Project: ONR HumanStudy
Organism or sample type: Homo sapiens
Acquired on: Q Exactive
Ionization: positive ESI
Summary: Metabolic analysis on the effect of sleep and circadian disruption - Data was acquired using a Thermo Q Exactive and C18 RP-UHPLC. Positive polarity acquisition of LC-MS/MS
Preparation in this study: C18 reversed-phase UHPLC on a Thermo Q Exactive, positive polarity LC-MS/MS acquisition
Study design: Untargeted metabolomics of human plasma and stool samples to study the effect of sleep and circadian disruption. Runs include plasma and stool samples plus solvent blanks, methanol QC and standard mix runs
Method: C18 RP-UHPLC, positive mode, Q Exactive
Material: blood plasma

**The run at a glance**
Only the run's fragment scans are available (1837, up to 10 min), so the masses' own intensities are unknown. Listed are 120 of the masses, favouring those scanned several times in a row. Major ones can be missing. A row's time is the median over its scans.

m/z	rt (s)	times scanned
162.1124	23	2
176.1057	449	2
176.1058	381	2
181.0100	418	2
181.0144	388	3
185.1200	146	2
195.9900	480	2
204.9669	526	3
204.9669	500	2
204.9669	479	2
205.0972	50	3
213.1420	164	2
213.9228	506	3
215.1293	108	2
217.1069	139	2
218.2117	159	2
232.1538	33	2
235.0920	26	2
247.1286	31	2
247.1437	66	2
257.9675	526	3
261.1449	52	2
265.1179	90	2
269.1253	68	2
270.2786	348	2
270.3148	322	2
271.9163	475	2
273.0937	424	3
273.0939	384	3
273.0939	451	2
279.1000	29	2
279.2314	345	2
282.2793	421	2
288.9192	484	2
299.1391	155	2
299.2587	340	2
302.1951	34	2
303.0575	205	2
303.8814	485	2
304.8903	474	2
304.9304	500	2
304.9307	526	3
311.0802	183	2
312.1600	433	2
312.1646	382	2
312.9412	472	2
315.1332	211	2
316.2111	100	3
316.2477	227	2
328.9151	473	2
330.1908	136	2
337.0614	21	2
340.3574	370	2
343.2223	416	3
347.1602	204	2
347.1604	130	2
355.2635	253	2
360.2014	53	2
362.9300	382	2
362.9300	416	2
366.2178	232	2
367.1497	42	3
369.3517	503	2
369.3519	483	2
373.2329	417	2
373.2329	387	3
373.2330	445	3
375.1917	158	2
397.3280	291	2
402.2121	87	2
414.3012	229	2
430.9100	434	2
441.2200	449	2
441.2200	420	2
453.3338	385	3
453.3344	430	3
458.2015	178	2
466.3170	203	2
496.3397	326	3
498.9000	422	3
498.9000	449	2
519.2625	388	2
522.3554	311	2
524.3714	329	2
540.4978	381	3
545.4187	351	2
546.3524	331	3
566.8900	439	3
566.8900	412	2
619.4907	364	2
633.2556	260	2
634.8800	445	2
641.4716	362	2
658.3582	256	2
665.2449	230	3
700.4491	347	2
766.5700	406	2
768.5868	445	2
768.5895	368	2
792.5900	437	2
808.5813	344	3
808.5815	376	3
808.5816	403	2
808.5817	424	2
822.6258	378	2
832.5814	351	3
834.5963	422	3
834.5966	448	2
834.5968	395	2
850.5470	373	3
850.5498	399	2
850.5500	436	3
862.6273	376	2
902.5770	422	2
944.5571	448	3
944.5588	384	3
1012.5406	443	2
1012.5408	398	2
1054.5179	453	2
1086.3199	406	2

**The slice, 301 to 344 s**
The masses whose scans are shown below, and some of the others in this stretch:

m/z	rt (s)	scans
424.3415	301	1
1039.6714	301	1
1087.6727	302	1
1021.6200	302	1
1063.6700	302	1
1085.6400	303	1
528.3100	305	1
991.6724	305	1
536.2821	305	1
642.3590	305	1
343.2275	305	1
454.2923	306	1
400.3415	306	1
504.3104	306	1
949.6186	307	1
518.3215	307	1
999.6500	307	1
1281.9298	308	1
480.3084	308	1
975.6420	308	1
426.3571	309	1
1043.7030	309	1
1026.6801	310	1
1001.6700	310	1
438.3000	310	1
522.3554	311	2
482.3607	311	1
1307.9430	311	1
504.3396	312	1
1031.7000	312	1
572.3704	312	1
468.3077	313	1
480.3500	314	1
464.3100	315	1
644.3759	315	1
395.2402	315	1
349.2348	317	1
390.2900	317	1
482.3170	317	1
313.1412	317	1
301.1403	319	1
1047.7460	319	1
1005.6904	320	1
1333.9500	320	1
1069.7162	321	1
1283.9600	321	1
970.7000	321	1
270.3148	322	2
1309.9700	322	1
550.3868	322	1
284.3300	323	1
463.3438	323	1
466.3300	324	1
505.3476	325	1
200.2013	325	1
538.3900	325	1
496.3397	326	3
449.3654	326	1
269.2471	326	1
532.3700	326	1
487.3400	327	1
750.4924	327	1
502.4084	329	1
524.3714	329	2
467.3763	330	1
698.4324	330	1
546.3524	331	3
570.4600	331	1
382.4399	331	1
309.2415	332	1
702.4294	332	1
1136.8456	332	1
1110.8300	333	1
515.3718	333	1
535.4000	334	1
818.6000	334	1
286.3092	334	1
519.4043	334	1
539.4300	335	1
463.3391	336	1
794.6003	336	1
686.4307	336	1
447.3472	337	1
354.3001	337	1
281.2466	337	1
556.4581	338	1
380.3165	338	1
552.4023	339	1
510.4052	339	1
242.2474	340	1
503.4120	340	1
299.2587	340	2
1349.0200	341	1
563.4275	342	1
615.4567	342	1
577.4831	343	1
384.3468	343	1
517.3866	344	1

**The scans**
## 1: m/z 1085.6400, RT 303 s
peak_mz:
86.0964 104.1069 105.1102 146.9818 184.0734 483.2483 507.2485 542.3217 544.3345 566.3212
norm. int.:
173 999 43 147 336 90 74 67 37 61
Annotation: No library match. No confident formula. Small ions: 104.1069 C5H14NO+, 86.0964 C5H12N+. Commonly read as 104.1069 (choline), though other structures fit.

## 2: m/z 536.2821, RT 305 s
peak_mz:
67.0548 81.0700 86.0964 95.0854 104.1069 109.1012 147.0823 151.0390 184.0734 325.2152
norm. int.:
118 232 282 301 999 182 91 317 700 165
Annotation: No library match. No confident formula. Small ions: 109.1012 C8H13+, 104.1069 C5H14NO+, 95.0854 C7H11+, 86.0964 C5H12N+, 81.0700 C6H9+, 67.0548 C5H7+. Commonly read as 104.1069 (choline), though other structures fit.

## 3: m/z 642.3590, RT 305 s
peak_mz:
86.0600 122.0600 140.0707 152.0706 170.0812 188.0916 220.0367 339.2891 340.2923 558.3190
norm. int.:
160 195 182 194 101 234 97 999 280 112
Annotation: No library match. No confident formula. Small ions: 140.0707 C7H10NO2+, 86.0600 C4H8NO+.

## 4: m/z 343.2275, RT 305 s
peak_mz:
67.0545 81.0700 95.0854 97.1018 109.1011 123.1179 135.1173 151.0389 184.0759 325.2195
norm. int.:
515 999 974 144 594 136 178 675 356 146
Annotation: Level 4: C22H31O3+.
Fragment ions:
- 151.0389 = C8H7O3+ (C14H24 lost)
- 135.1173 = C10H15+
- 109.1011 = C8H13+
- 97.1018 = C7H13+
- 95.0854 = C7H11+
- 81.0700 = C6H9+
- 67.0545 = C5H7+

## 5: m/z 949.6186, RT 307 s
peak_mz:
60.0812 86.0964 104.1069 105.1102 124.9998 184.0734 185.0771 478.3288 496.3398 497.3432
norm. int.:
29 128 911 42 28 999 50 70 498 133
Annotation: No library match. No confident formula. Small ions: 104.1069 C5H14NO+, 86.0964 C5H12N+. Commonly read as 104.1069 (choline), though other structures fit.

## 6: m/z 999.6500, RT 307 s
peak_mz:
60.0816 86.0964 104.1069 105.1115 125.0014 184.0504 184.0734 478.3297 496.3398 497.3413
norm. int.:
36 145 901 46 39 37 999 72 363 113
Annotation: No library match. No confident formula. Small ions: 104.1069 C5H14NO+, 86.0964 C5H12N+. Commonly read as 104.1069 (choline), though other structures fit.

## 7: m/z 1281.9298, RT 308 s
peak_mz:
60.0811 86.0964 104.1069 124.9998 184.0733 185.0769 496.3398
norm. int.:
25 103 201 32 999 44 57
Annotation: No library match. No confident formula. Small ions: 104.1069 C5H14NO+, 86.0964 C5H12N+. Commonly read as 104.1069 (choline), though other structures fit.

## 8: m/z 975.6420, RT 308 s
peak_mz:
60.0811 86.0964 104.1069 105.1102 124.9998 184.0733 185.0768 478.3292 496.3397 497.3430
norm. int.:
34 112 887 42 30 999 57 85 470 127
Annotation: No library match. No confident formula. Small ions: 104.1069 C5H14NO+, 86.0964 C5H12N+. Commonly read as 104.1069 (choline), though other structures fit.

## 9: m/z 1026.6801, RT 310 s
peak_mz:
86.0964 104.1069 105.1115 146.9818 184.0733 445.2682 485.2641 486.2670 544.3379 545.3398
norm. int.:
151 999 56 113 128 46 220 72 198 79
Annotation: Best ion formula, uncertain: C52H102NO14P2+. Another ion of the same compound would help confirm this.
Fragment ions:
- 485.2641 = C25H42O7P+
- 184.0733 = C5H15NO4P+
- 104.1069 = C5H14NO+
- 86.0964 = C5H12N+

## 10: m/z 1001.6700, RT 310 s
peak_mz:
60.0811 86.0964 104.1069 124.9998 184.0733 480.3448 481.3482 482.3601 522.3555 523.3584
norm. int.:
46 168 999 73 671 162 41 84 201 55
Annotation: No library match. No confident formula. Small ions: 104.1069 C5H14NO+, 86.0964 C5H12N+. Commonly read as 104.1069 (choline), though other structures fit.

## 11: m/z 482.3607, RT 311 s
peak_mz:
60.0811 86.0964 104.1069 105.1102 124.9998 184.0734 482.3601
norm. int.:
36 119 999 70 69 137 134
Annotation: Lipid LPC O-16:0 (C24H52NO6P, [M+H]+), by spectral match. Branching and the place of the chain on the backbone are not determined.
Fragment ions:
- 482.3601 = C24H53NO6P+ (precursor)
- 184.0734 = C5H15NO4P+
- 124.9998 = C2H6O4P+
- 104.1069 = C5H14NO+
- 86.0964 = C5H12N+
- 60.0811 = C3H10N+

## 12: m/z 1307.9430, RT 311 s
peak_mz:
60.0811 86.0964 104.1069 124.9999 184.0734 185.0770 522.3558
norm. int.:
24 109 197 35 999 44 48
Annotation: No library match. No confident formula. Small ions: 104.1069 C5H14NO+, 86.0964 C5H12N+. Commonly read as 104.1069 (choline), though other structures fit.

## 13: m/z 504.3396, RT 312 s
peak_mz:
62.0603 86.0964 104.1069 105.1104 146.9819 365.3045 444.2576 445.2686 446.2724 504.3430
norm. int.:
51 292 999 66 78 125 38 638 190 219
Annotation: Elutes with scan 11, and the two masses fit one molecule, C24H52NO6P, as [M+H]+ there and [M+Na]+ here. Tentatively the lipid LPC O-16:0 (C24H52NO6P, [M+Na]+).
Fragment ions:
- 504.3430 = C24H52NNaO6P+ (precursor)
- 445.2686 = C21H43NaO6P+ (C3H9N lost)
- 146.9819 = C2H5NaO4P+
- 104.1069 = C5H14NO+
- 86.0964 = C5H12N+
- 62.0603 = C2H8NO+

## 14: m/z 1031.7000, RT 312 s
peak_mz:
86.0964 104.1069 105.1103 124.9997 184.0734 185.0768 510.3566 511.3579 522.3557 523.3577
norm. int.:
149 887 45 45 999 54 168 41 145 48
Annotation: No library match. No confident formula. Small ions: 104.1069 C5H14NO+, 86.0964 C5H12N+. Commonly read as 104.1069 (choline), though other structures fit.

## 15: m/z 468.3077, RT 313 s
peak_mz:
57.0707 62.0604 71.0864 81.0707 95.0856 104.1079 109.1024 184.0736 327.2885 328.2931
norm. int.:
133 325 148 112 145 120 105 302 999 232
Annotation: Ion formula C22H47NO7P+; adduct and structure open. Likely class: Glycerophospholipids.
Fragment ions:
- 327.2885 = C20H39O3+ (C2H8NO4P lost)
- 184.0736 = C5H15NO4P+
- 104.1079 = C5H14NO+
- 95.0856 = C7H11+
- 81.0707 = C6H9+
- 71.0864 = C5H11+
- 62.0604 = C2H8NO+
- 57.0707 = C4H9+

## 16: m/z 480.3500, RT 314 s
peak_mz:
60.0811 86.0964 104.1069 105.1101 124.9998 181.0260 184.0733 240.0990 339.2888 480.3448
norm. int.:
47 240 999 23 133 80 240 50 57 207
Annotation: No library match. No confident formula. Small ions: 104.1069 C5H14NO+, 86.0964 C5H12N+. Commonly read as 104.1069 (choline), though other structures fit.

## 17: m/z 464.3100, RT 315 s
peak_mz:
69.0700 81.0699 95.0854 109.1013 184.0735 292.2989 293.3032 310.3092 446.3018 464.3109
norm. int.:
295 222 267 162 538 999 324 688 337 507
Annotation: Probably LPE O-18:2, C23H46NO6P, as [M+H]+.
Fragment ions:
- 464.3109 = C23H47NO6P+ (precursor)
- 446.3018 = C23H45NO5P+ (H2O lost)
- 310.3092 = C20H40NO+ (C3H7O5P lost)
- 292.2989 = C20H38N+ (C3H9O6P lost)
- 184.0735 = C5H15NO4P+
- 109.1013 = C8H13+
- 95.0854 = C7H11+
- 81.0699 = C6H9+
- 69.0700 = C5H9+

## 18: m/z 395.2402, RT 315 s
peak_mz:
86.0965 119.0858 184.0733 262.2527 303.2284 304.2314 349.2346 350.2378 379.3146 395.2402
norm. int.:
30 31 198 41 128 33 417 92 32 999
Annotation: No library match. Candidate ion formulas, none certain: C20H36NaO6+, score 0.14. Losses from the precursor: CH2O2 to 349.2346. Small ions: 119.0858 C9H11+, 86.0965 C5H12N+.

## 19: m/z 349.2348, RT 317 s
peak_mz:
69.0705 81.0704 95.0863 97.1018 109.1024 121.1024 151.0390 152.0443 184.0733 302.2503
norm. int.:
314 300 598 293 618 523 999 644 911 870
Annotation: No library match. No confident formula. Small ions: 97.1018 C7H13+, 95.0863 C7H11+, 81.0704 C6H9+, 69.0705 C5H9+.

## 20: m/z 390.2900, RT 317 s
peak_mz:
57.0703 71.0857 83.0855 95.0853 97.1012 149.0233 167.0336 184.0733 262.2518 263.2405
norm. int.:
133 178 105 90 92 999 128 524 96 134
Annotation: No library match. No confident formula. Small ions: 97.1012 C7H13+, 95.0853 C7H11+, 83.0855 C6H11+, 71.0857 C5H11+, 57.0703 C4H9+.

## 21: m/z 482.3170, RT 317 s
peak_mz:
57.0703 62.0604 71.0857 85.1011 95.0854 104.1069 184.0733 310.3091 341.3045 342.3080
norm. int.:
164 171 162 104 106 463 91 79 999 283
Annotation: Best ion formula, uncertain: C23H47NO7P+. What was isolated is the M+2 isotope of that ion.

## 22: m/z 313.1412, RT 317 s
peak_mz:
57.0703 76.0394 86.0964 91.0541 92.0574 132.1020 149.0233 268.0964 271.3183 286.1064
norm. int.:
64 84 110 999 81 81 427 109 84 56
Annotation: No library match. No confident formula. Small ions: 132.1020 C6H14NO2+, 91.0541 C7H7+, 86.0964 C5H12N+, 76.0394 C2H6NO2+, 57.0703 C4H9+. Commonly read as 91.0541 (benzyl or tropylium), though other structures fit.

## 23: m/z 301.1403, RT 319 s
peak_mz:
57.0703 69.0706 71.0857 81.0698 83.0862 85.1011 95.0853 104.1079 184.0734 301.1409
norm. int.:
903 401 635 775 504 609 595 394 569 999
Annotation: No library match. No confident formula. Small ions: 104.1079 C5H14NO+, 95.0853 C7H11+, 85.1011 C6H13+, 83.0862 C6H11+, 81.0698 C6H9+, 71.0857 C5H11+, 69.0706 C5H9+, 57.0703 C4H9+. Commonly read as 104.1079 (choline), though other structures fit.

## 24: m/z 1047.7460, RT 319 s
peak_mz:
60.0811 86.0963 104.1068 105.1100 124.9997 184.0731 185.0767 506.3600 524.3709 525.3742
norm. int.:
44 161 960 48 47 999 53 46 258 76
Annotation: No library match. No confident formula. Small ions: 104.1068 C5H14NO+, 86.0963 C5H12N+. Commonly read as 104.1068 (choline), though other structures fit.

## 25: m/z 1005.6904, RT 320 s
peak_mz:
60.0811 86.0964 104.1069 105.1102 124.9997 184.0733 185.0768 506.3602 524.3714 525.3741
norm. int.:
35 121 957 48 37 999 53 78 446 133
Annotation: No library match. No confident formula. Small ions: 104.1069 C5H14NO+, 86.0964 C5H12N+. Commonly read as 104.1069 (choline), though other structures fit.

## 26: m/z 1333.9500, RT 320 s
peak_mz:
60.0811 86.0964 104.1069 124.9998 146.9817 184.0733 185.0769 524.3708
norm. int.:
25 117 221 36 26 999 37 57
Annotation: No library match. No confident formula. Small ions: 104.1069 C5H14NO+, 86.0964 C5H12N+. Commonly read as 104.1069 (choline), though other structures fit.

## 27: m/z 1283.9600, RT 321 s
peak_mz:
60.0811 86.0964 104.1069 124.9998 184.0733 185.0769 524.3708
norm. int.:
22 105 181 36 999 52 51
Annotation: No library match. No confident formula. Small ions: 104.1069 C5H14NO+, 86.0964 C5H12N+. Commonly read as 104.1069 (choline), though other structures fit.

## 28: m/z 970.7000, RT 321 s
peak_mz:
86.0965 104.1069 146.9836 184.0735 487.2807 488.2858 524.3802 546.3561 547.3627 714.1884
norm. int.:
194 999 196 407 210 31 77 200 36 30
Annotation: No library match. No confident formula. Small ions: 104.1069 C5H14NO+, 86.0965 C5H12N+. Commonly read as 104.1069 (choline), though other structures fit.

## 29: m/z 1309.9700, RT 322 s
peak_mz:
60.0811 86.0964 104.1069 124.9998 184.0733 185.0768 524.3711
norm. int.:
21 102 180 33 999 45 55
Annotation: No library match. No confident formula. Small ions: 104.1069 C5H14NO+, 86.0964 C5H12N+. Commonly read as 104.1069 (choline), though other structures fit.

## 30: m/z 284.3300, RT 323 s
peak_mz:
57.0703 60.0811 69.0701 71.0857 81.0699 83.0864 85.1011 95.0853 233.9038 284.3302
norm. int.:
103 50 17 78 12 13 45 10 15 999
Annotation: Best ion formula, uncertain: C19H42N+.
Fragment ions:
- 284.3302 = C19H42N+ (precursor)
- 85.1011 = C6H13+ (C13H29N lost)
- 83.0864 = C6H11+
- 71.0857 = C5H11+
- 69.0701 = C5H9+
- 60.0811 = C3H10N+
- 57.0703 = C4H9+

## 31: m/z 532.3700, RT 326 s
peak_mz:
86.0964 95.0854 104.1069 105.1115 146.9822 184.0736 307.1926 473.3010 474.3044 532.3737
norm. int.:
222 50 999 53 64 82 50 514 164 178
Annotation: Lipid LPC O-18:0 (C26H56NO6P, [M+Na]+), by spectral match. Branching and the place of the chain on the backbone are not determined.
Fragment ions:
- 532.3737 = C26H56NNaO6P+ (precursor)
- 473.3010 = C23H47NaO6P+ (C3H9N lost)
- 146.9822 = C2H5NaO4P+
- 104.1069 = C5H14NO+
- 86.0964 = C5H12N+

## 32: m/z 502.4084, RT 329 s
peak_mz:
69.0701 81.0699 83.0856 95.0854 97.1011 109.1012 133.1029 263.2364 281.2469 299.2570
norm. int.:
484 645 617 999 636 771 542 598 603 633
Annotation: C28H56NO6+; most likely C28H52O6 as [M+NH4]+. No structure assigned.
Fragment ions:
- 299.2570 = C18H35O3+
- 281.2469 = C18H33O2+
- 263.2364 = C18H31O+
- 109.1012 = C8H13+
- 97.1011 = C7H13+
- 95.0854 = C7H11+
- 83.0856 = C6H11+
- 81.0699 = C6H9+
- 69.0701 = C5H9+

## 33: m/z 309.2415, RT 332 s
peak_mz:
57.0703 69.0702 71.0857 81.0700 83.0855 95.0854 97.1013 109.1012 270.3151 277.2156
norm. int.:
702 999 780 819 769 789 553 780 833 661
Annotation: Ion formula C19H33O3+; adduct and structure open.
Fragment ions:
- 277.2156 = C18H29O2+ (CH4O lost)
- 109.1012 = C8H13+
- 97.1013 = C7H13+
- 95.0854 = C7H11+
- 83.0855 = C6H11+
- 81.0700 = C6H9+
- 71.0857 = C5H11+
- 69.0702 = C5H9+
- 57.0703 = C4H9+

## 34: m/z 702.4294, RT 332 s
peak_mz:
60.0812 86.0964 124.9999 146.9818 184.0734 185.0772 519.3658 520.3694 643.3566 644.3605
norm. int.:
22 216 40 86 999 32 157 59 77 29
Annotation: Ion formula C34H66NNaO10P+; adduct and structure open. Likely class: Glycerophospholipids.
Fragment ions:
- 643.3566 = C31H57NaO10P+ (C3H9N lost)
- 146.9818 = C2H5NaO4P+
- 86.0964 = C5H12N+

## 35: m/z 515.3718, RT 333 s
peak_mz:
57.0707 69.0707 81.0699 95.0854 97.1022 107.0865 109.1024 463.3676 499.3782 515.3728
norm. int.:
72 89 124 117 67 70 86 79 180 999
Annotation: Best ion formula, uncertain: C32H51O5+.

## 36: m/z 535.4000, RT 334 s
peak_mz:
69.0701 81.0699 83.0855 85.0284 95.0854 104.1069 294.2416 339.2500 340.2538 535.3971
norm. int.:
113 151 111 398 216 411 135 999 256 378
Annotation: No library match. No confident formula. Small ions: 104.1069 C5H14NO+, 95.0854 C7H11+, 85.0284 C4H5O2+, 83.0855 C6H11+, 81.0699 C6H9+, 69.0701 C5H9+. Commonly read as 104.1069 (choline), though other structures fit.

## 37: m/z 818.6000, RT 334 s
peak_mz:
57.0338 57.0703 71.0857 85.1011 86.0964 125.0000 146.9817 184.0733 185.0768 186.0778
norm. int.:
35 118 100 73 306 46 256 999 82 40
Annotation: C48H85NO7P+; most likely C48H84NO7P as [M+H]+. No structure assigned. This scan alone may not settle the call.
Fragment ions:
- 184.0733 = C5H15NO4P+
- 125.0000 = C2H6O4P+
- 86.0964 = C5H12N+
- 85.1011 = C6H13+
- 71.0857 = C5H11+
- 57.0703 = C4H9+

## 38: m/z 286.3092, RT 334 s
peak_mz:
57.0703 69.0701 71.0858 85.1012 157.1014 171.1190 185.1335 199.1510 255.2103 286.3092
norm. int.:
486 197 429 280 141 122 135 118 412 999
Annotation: Best ion formula, uncertain: C18H40NO+. This scan alone may not settle the call.

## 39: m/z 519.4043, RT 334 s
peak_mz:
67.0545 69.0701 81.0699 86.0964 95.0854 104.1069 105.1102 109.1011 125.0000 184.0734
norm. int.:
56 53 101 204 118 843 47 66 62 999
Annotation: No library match. No confident formula. Small ions: 109.1011 C8H13+, 104.1069 C5H14NO+, 95.0854 C7H11+, 86.0964 C5H12N+, 81.0699 C6H9+, 69.0701 C5H9+, 67.0545 C5H7+. Commonly read as 104.1069 (choline), though other structures fit.

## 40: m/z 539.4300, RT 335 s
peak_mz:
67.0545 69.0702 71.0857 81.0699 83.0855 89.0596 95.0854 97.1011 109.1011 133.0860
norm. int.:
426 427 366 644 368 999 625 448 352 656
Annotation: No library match. No confident formula. Small ions: 133.0860 C6H13O3+, 109.1011 C8H13+, 97.1011 C7H13+, 95.0854 C7H11+, 89.0596 C4H9O2+, 83.0855 C6H11+, 81.0699 C6H9+, 71.0857 C5H11+, 69.0702 C5H9+, 67.0545 C5H7+. Commonly read as 133.0860 (polyethylene glycol unit), 89.0596 (polyethylene glycol unit), though other structures fit.

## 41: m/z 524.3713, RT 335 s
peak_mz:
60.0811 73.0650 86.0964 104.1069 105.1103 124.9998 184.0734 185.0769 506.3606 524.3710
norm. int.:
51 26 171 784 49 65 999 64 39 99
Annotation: [M+H]+ of LPC 18:0, C26H54NO7P (rule-based lipid annotation). The spectrum gives chain length, not branching or attachment site.
Fragment ions:
- 524.3710 = C26H55NO7P+ (precursor)
- 184.0734 = C5H15NO4P+
- 124.9998 = C2H6O4P+
- 104.1069 = C5H14NO+
- 86.0964 = C5H12N+
- 60.0811 = C3H10N+

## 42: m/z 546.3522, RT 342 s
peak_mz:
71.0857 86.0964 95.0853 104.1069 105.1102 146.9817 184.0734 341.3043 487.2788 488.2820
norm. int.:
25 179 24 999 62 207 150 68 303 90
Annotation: Appears at about the same time as scan 41, and the two masses fit one molecule, C26H54NO7P, as [M+H]+ there and [M+Na]+ here. The ion is then C26H54NNaO7P+.
Fragment ions:
- 487.2788 = C23H45NaO7P+ (C3H9N lost)
- 341.3043 = C21H41O3+
- 146.9817 = C2H5NaO4P+
- 104.1069 = C5H14NO+
- 86.0964 = C5H12N+

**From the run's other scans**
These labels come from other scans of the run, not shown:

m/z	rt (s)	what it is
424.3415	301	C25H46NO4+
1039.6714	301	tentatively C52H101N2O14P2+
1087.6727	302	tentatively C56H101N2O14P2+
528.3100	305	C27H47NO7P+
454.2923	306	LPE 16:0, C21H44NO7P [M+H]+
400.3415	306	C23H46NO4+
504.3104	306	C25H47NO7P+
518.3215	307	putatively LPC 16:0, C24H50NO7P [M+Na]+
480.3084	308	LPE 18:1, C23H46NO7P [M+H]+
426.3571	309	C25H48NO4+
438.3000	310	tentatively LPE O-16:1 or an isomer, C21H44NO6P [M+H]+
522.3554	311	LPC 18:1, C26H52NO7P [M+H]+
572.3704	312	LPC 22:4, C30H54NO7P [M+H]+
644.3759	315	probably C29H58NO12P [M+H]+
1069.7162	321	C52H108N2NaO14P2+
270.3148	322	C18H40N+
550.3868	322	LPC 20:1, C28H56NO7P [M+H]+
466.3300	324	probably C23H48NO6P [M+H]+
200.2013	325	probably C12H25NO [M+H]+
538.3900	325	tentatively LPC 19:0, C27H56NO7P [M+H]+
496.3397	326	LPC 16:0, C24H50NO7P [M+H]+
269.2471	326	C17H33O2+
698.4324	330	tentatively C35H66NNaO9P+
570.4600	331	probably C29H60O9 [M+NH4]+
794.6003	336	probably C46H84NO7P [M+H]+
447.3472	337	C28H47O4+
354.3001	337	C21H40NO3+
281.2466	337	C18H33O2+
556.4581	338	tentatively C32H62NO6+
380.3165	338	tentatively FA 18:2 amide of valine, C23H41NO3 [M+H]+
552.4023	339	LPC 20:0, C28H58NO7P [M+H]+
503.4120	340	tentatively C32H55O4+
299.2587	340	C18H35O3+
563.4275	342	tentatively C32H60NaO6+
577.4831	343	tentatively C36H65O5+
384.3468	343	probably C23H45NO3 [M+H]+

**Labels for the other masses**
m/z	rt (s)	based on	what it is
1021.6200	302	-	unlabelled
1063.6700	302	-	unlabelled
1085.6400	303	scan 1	unlabelled
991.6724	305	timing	probably [2M+H]+ of the molecule that gives 518.3215 (putatively LPC 16:0)
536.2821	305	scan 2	unlabelled
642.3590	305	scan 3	unlabelled
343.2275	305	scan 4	C22H31O3+
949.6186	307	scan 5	unlabelled
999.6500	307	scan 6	unlabelled
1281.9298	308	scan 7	unlabelled
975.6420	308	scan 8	unlabelled
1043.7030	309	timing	probably [2M+H]+ of the molecule that gives 522.3554 (LPC 18:1)
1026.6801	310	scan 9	tentatively C52H102NO14P2+
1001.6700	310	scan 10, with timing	probably [2M+K]+ of the molecule that gives 482.3607 (putatively LPC O-16:0)
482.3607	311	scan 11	putatively LPC O-16:0, C24H52NO6P [M+H]+
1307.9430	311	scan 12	unlabelled
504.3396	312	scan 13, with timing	probably [M+Na]+ of the molecule that gives 482.3607 (putatively LPC O-16:0)
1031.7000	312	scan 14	unlabelled
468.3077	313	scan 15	C22H47NO7P+
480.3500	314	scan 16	unlabelled
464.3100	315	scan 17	likely LPE O-18:2, C23H46NO6P [M+H]+
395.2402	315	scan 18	unlabelled
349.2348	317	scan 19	unlabelled
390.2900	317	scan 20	unlabelled
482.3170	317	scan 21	perhaps an isotope peak of C23H47NO7P+
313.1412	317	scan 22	unlabelled
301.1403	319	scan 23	unlabelled
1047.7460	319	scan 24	unlabelled
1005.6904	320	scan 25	unlabelled
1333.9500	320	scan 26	unlabelled
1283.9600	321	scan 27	unlabelled
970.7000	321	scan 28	unlabelled
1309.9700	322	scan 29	unlabelled
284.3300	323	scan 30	tentatively C19H42N+
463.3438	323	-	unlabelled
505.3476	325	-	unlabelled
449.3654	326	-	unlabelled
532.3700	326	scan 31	putatively LPC O-18:0, C26H56NO6P [M+Na]+
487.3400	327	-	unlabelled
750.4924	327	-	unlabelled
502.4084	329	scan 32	probably C28H52O6 [M+NH4]+
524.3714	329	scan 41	LPC 18:0, C26H54NO7P [M+H]+
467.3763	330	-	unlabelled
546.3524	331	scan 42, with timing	probably [M+Na]+ of the molecule that gives 524.3714 (LPC 18:0)
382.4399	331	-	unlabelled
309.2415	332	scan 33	C19H33O3+
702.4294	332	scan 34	C34H66NNaO10P+
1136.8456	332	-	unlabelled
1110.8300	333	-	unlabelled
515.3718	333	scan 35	tentatively C32H51O5+
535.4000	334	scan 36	unlabelled
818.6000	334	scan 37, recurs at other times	probably C48H84NO7P [M+H]+ (perhaps background, or a peak's tail)
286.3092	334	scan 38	tentatively C18H40NO+
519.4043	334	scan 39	unlabelled
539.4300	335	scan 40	unlabelled
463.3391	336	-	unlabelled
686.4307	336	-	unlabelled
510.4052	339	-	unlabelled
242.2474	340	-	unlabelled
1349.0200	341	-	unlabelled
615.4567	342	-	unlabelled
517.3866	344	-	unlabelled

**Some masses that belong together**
- At 307 s, 2 masses probably come from one molecule, putatively LPC 16:0 (C24H50NO7P): 518.3215 [M+Na]+ and 991.6724 [2M+H]+.
- At 311 s, 2 masses probably come from one molecule, LPC 18:1 (C26H52NO7P): 522.3554 [M+H]+ and 1043.7030 [2M+H]+.
- At 311 s, 3 masses probably come from one molecule, putatively LPC O-16:0 (C24H52NO6P): 482.3607 [M+H]+, 504.3396 [M+Na]+ and 1001.6700 [2M+K]+.
- At 329 s, 2 masses probably come from one molecule, LPC 18:0 (C26H54NO7P): 524.3714 [M+H]+ and 546.3524 [M+Na]+.